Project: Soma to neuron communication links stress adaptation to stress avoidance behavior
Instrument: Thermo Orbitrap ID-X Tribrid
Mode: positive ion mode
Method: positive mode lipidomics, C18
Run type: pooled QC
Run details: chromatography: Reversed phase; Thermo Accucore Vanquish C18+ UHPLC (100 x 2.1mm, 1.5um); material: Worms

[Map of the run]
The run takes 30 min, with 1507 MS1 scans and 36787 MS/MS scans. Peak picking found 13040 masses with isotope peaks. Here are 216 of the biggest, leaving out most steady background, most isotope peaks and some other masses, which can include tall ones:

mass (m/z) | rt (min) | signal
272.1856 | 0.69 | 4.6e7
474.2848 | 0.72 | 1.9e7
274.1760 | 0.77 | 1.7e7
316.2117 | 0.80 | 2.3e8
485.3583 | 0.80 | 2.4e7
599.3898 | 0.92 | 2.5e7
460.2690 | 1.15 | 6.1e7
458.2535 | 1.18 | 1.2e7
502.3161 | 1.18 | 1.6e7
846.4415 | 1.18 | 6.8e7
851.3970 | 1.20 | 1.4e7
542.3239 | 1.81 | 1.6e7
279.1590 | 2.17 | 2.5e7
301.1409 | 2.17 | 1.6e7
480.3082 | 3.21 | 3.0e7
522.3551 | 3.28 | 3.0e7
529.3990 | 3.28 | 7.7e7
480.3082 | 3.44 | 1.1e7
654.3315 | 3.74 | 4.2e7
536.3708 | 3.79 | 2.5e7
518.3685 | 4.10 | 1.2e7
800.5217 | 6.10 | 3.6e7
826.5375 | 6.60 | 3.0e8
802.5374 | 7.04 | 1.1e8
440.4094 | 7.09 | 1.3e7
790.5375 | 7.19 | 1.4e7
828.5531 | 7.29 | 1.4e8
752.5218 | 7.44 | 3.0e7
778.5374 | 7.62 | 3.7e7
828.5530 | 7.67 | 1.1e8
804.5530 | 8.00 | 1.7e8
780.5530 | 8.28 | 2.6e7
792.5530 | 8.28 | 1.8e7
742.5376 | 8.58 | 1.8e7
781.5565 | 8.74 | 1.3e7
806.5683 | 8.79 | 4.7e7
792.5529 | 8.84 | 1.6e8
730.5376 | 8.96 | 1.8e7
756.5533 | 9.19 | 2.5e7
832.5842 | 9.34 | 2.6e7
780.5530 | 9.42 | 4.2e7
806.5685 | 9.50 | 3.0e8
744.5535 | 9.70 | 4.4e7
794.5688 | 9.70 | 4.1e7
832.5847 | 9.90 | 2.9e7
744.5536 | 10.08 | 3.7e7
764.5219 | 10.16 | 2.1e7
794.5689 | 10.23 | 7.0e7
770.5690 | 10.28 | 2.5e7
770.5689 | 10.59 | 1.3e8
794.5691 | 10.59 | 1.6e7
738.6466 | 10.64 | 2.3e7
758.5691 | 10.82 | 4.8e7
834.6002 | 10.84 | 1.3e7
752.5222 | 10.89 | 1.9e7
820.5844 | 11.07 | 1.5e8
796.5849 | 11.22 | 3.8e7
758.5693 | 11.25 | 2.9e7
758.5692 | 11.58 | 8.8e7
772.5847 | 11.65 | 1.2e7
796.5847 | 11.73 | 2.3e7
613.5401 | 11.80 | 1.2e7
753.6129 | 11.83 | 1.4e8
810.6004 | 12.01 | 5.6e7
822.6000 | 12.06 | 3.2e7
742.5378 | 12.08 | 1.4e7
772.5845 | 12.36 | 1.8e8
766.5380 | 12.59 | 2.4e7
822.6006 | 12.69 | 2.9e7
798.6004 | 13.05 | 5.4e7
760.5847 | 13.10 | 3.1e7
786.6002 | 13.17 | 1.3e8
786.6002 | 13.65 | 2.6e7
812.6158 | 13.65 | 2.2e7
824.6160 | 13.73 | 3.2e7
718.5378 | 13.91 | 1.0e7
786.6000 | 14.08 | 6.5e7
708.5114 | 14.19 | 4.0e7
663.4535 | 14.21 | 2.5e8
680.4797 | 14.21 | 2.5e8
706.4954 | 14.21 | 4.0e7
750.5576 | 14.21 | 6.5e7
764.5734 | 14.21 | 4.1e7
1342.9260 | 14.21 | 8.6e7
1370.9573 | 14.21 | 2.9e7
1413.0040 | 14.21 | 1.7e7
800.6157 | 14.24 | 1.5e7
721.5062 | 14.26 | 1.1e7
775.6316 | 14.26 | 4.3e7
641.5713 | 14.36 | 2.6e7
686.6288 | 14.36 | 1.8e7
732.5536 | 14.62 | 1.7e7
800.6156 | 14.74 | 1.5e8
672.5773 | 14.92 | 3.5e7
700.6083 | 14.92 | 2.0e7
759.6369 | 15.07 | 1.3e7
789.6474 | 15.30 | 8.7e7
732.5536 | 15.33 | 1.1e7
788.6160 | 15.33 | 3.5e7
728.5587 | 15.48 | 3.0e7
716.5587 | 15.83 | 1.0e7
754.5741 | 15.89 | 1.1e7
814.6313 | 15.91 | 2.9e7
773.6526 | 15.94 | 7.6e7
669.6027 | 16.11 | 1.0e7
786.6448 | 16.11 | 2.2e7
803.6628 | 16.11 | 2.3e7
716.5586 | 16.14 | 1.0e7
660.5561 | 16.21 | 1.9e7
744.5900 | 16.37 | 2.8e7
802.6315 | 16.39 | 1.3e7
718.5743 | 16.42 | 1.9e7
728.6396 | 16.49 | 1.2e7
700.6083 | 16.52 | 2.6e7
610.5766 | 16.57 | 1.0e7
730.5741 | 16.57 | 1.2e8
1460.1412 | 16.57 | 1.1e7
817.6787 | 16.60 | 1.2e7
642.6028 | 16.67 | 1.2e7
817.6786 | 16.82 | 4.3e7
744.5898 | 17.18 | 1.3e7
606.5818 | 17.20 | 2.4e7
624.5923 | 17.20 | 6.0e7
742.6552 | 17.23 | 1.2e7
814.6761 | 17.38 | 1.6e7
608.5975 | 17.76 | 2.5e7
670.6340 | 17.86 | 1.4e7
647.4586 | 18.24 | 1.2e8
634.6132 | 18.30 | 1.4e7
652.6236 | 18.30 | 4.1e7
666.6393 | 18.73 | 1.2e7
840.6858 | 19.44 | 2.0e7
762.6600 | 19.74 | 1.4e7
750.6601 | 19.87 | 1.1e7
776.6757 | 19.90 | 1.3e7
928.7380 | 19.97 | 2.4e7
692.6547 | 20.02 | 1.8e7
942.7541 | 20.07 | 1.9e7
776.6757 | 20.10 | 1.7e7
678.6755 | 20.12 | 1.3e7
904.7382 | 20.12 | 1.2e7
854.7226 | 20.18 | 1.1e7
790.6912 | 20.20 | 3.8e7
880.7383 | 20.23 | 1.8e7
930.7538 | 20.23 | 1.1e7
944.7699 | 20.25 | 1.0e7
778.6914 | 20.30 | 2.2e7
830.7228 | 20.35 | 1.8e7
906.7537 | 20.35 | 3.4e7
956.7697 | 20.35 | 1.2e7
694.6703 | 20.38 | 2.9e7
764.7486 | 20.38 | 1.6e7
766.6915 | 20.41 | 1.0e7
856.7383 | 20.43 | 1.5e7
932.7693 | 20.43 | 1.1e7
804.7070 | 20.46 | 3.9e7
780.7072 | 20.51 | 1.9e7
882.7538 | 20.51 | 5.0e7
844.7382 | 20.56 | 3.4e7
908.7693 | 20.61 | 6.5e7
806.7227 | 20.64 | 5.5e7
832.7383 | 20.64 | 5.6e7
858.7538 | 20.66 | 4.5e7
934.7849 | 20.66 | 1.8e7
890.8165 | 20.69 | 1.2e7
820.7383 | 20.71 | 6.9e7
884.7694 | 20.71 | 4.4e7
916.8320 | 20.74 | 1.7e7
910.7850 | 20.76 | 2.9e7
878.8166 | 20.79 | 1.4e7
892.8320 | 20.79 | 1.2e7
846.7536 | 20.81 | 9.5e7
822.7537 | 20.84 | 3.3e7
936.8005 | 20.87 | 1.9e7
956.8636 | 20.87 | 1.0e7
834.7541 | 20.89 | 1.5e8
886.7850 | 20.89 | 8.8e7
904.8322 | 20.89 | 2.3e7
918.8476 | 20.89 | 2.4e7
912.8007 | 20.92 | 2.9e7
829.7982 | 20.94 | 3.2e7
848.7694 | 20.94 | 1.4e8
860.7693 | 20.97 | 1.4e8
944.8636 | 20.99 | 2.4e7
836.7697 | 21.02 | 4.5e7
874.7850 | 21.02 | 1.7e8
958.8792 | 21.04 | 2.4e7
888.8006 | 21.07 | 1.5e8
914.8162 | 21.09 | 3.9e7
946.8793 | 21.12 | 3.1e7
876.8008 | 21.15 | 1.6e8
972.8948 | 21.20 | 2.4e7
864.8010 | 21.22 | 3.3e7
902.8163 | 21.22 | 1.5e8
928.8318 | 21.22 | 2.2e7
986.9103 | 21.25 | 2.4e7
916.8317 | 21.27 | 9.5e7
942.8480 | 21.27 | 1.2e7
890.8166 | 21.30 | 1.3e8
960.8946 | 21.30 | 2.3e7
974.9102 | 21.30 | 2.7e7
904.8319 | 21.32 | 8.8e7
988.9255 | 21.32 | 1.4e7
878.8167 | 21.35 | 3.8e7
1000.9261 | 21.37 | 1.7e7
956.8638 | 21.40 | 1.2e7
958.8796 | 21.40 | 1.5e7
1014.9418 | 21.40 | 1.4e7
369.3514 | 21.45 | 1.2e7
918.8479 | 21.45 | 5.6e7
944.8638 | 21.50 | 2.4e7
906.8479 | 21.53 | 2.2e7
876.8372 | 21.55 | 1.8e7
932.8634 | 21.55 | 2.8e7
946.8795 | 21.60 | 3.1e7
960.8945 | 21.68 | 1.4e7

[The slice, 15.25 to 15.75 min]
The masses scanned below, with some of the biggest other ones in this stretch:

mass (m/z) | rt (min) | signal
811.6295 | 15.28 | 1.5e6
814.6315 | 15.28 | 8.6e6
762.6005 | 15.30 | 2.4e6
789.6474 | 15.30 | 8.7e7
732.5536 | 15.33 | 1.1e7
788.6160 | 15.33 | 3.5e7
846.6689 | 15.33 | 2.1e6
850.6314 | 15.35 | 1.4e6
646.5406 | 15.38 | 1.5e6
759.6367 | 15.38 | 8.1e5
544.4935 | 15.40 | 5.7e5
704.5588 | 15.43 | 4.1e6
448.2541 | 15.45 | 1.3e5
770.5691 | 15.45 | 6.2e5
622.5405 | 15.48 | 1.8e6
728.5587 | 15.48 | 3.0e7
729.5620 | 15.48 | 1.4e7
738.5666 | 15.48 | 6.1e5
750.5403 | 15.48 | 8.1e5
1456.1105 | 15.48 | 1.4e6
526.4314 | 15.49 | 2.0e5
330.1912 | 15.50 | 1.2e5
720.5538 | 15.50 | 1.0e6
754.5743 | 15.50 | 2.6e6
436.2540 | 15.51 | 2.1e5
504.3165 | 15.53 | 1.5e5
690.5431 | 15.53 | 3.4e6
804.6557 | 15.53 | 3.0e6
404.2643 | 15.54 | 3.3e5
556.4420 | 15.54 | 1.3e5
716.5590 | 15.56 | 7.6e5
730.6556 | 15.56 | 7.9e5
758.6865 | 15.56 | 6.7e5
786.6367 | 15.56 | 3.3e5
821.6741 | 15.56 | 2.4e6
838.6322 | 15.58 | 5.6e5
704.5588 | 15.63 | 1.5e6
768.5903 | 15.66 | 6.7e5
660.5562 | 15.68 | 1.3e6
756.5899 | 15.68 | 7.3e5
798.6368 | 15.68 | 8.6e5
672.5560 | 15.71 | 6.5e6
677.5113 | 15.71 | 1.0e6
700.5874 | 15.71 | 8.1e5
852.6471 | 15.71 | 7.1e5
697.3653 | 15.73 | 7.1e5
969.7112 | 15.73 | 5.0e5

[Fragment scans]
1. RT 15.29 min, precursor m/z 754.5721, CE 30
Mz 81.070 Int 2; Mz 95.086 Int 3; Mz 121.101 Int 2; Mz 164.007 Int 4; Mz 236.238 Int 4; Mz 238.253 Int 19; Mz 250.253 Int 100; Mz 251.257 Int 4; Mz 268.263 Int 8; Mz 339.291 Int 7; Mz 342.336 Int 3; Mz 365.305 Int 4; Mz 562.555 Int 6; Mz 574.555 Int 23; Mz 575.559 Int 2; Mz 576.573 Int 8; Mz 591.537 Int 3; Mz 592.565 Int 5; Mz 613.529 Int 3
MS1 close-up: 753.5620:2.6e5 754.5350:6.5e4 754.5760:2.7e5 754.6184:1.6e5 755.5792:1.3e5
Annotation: Best ion formula, uncertain: C43H81NO7P+. This scan alone may not settle the call.

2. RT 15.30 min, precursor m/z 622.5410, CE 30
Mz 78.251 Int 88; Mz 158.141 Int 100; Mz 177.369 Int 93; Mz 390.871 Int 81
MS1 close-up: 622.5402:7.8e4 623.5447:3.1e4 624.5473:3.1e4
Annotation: Best ion formula, uncertain: C38H72NO5+. This scan alone may not settle the call. Some main peaks are unassigned, so the spectrum may be mixed.

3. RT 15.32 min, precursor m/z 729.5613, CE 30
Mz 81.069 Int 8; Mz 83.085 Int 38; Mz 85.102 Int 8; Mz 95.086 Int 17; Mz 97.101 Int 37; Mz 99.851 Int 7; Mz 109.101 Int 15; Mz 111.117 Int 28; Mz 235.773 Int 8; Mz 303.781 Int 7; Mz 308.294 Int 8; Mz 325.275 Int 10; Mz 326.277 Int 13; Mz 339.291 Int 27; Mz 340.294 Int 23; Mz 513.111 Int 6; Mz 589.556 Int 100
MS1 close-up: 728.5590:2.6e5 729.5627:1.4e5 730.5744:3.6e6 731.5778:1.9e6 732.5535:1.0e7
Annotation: The ion is C41H79NO7P+. The selected precursor is its M+1 isotope peak.

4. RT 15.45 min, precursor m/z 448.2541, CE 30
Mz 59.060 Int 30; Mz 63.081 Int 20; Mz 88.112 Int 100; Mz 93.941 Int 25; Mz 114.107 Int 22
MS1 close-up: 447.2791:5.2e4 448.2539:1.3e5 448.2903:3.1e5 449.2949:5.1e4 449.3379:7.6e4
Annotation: Small ions: 88.112 C5H14N+, 59.060 C2H7N2+. The spectrum may be mixed.

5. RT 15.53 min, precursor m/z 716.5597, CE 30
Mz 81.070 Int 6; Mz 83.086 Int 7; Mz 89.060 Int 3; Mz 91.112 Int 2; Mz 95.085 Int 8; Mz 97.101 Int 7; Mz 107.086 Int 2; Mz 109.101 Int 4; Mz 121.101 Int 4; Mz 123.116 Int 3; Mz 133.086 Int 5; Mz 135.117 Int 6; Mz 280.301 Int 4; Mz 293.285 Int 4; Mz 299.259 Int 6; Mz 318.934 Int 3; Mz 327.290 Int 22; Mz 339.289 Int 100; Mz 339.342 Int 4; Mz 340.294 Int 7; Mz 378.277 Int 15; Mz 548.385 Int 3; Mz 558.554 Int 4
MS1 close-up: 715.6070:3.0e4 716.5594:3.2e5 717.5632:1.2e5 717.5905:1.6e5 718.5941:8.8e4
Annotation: Assigned product ions: 378.277 C19H41NO4P+, 339.289 C21H39O3+, 97.101 C7H13+, 95.085 C7H11+, 83.086 C6H11+, 81.070 C6H9+. The ion is C40H79NO7P+. Class: Glycerophospholipids.

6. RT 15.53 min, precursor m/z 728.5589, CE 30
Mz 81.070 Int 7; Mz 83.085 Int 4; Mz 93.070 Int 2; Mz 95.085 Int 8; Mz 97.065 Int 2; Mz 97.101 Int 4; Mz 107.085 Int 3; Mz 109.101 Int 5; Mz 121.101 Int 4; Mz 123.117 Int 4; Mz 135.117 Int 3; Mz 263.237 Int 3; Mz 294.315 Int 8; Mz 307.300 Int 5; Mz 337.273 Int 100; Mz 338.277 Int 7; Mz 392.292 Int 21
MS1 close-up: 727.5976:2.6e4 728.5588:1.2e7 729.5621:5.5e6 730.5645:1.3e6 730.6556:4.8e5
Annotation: Fragment formulas: 392.292 C20H43NO4P+, 337.273 C21H37O3+. The ion is C41H79NO7P+.

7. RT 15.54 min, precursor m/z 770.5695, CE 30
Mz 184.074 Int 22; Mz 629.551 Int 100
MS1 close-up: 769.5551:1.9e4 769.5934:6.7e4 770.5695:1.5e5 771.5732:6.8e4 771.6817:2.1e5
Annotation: The ion is C43H81NO8P+.

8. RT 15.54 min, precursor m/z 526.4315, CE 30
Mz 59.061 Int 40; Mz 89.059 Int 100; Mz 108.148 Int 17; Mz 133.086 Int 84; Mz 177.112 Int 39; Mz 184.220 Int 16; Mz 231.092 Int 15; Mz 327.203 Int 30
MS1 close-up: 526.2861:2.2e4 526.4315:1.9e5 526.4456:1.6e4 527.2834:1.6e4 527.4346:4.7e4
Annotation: Ion C27H60NO8+, likely [M+NH4]+ of C27H56O8; structure open.
Ranked candidates for C27H56O8 [M+NH4]+:
- CCCCCCCCCCCCCOCCOCCOCCOCCOCCOCCOCCO (0.19)
- CCCCCCCCCCCC(C)OCCOCCOCCOCCOCCOCCOCCO (in silico) (0.10)
- none of these (0.71)

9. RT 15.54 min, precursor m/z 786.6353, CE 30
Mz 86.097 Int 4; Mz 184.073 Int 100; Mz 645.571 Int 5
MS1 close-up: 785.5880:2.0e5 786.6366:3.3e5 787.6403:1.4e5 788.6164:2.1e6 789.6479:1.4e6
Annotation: The ion is C45H89NO7P+. Class: Glycerophospholipids.

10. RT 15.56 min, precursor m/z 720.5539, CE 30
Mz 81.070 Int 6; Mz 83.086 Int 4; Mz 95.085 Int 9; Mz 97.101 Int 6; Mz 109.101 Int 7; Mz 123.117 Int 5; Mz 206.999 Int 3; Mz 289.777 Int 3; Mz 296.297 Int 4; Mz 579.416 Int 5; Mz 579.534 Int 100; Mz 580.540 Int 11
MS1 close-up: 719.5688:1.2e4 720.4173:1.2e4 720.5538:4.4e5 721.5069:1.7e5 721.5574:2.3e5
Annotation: Assigned product ions: 579.534 C37H71O4+, 123.117 C9H15+, 109.101 C8H13+, 97.101 C7H13+, 95.085 C7H11+, 81.070 C6H9+. Lipid: PE 34:0 (C39H78NO8P, [M+H]+).

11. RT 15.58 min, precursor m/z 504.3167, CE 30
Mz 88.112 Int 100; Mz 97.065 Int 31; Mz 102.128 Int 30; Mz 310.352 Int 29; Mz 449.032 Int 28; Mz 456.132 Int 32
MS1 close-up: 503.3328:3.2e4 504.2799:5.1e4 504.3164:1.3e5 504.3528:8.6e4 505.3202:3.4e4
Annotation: Assigned ions: 97.065 C6H9O+, 88.112 C5H14N+. Best ion formula, uncertain: C25H46NO9+. The spectrum may be mixed.
Ranked candidates for C25H45NO9 [M+H]+:
- Pederin, C=C1CC(OC)(C(O)C(=O)NC(OC)C2CC(O)C(C)(C)C(CC(COC)OC)O2)OC(C)C1C (0.19)
- none of these (0.81)

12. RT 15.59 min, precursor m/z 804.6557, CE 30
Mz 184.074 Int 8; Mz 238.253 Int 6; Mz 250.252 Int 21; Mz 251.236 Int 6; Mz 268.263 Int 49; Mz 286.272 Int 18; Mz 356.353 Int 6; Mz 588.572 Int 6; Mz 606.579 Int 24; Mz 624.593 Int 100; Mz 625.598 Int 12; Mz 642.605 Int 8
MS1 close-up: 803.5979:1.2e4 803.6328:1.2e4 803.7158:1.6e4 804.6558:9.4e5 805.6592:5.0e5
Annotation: Fragments: 624.593 C39H78NO4+, 268.263 C17H34NO+. Lipid HexCer 39:0;O4 (C45H89NO10, [M+H]+); chains and positions are not fixed.

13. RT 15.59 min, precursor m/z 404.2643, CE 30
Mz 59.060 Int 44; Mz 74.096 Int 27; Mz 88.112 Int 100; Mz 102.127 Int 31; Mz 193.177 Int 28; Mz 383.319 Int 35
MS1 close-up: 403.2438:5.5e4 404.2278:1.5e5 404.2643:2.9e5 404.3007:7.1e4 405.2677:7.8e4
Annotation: Best ion formula, uncertain: C20H38NO7+. This scan alone may not settle the call.

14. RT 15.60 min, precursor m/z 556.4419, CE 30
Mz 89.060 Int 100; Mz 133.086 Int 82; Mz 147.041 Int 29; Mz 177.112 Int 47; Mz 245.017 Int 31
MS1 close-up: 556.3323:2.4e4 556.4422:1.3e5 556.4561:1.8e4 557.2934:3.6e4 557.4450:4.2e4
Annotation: Fragments: 177.112 C8H17O4+, 133.086 C6H13O3+, 89.060 C4H9O2+. Ion C28H62NO9+, likely [M+NH4]+ of C28H58O9; structure open.
Ranked candidates for C28H58O9 [M+NH4]+:
- Octaethylene glycol monododecyl ether, CCCCCCCCCCCCOCCOCCOCCOCCOCCOCCOCCOCCO (0.30)
- CCCCCCOCCOCCOCCOCCOCCOCCOCCOCCOCCCCCC (0.04)
- CCCCCCCOCCOCCOCCOCCOCCOCCOCCOCCOCCCCC (0.03)
- none of these (0.63)

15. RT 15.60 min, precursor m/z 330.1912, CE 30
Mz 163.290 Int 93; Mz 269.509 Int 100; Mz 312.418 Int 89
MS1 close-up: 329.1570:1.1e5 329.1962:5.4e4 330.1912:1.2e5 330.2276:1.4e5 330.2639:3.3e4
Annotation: Best ion formula, uncertain: C16H28NO6+. This scan alone may not settle the call. Some main peaks are unassigned, so the spectrum may be mixed. The spectrum may be mixed.

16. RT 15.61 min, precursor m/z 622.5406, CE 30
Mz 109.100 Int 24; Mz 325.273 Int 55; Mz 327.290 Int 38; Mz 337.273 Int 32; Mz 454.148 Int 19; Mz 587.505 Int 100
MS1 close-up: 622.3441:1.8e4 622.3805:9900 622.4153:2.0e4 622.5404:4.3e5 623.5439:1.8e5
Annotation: Assigned product ions: 337.273 C21H37O3+, 327.290 C20H39O3+, 325.273 C20H37O3+. diacylglycerol; DG 35:3; C38H68O5; [M+NH4]+.

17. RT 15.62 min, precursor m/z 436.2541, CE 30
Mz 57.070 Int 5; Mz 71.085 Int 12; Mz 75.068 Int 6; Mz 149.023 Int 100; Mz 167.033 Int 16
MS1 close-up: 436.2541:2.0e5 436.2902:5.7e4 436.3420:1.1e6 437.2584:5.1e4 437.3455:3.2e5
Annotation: Small ions: 71.085 C5H11+, 57.070 C4H9+. The spectrum may be mixed.

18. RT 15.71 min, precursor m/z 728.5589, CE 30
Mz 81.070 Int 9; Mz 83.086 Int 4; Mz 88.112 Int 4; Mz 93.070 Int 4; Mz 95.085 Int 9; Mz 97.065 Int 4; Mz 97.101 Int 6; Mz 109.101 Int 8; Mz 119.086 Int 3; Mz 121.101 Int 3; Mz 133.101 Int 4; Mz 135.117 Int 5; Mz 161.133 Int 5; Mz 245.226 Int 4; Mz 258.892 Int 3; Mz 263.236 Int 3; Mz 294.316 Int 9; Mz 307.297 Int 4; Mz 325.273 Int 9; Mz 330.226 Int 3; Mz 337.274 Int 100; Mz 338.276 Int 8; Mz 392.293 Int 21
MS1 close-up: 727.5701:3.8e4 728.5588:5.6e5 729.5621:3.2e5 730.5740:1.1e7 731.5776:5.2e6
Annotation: Fragment formulas: 392.293 C20H43NO4P+, 337.274 C21H37O3+, 325.273 C20H37O3+, 95.085 C7H11+. The ion is C41H79NO7P+.

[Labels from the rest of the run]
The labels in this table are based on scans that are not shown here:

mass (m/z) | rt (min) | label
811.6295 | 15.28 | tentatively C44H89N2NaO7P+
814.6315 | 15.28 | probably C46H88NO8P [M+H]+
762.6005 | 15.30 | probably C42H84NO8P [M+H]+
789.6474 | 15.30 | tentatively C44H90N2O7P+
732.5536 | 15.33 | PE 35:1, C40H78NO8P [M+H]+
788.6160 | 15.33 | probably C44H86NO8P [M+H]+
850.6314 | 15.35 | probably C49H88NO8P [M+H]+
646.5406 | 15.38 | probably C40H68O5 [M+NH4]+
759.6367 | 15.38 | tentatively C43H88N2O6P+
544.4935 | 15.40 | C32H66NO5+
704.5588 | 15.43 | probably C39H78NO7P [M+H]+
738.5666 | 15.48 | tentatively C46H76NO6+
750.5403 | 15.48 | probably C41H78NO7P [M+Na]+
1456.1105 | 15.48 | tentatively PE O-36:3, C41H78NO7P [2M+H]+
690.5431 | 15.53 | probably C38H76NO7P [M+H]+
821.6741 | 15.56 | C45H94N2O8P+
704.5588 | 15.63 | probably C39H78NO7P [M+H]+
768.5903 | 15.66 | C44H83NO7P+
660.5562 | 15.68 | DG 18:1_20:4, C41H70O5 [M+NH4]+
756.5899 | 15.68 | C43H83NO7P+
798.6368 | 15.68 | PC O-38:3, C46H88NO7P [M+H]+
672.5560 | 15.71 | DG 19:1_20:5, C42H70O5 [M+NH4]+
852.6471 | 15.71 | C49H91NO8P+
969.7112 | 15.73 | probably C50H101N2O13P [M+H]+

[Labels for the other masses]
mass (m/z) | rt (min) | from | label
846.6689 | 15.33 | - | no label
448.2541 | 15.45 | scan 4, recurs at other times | no label (perhaps background, or a peak's tail)
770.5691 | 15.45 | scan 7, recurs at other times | C43H81NO8P+ (perhaps background, or a peak's tail)
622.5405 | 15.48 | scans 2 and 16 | DG 35:3, C38H68O5 [M+NH4]+
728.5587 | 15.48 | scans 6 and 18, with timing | probably [M+H]+ of the molecule that gives 1456.1105 (tentatively PE O-36:3)
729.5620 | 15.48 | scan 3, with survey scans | probably an isotope peak of 728.5587
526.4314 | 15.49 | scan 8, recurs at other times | probably C27H56O8 [M+NH4]+ (perhaps background, or a peak's tail)
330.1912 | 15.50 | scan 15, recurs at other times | tentatively C16H28NO6+ (the spectrum may be mixed) (perhaps background, or a peak's tail)
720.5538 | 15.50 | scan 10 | PE 34:0, C39H78NO8P [M+H]+
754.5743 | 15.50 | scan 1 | tentatively C43H81NO7P+
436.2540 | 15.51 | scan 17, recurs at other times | no label (perhaps background, or a peak's tail)
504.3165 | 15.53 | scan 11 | tentatively C25H46NO9+ (the spectrum may be mixed)
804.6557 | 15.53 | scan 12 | HexCer 39:0;O4, C45H89NO10 [M+H]+
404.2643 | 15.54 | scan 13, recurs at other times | tentatively C20H38NO7+ (perhaps background, or a peak's tail)
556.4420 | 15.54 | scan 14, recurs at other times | probably C28H58O9 [M+NH4]+ (perhaps background, or a peak's tail)
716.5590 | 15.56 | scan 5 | C40H79NO7P+
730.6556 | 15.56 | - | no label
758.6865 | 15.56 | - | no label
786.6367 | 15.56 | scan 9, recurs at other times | C45H89NO7P+ (perhaps background, or a peak's tail)
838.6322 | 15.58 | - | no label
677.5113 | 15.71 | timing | probably [M+Na]+ of the molecule that gives 672.5560 (DG 19:1_20:5)
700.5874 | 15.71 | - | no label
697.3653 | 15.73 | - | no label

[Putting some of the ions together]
- At 15.48 min, 2 masses probably come from one molecule, tentatively PE O-36:3 (C41H78NO7P): 1456.1105 [2M+H]+ and 728.5587 [M+H]+.
- At 15.71 min, 2 masses probably come from one molecule, DG 19:1_20:5 (C42H70O5): 672.5560 [M+NH4]+ and 677.5113 [M+Na]+.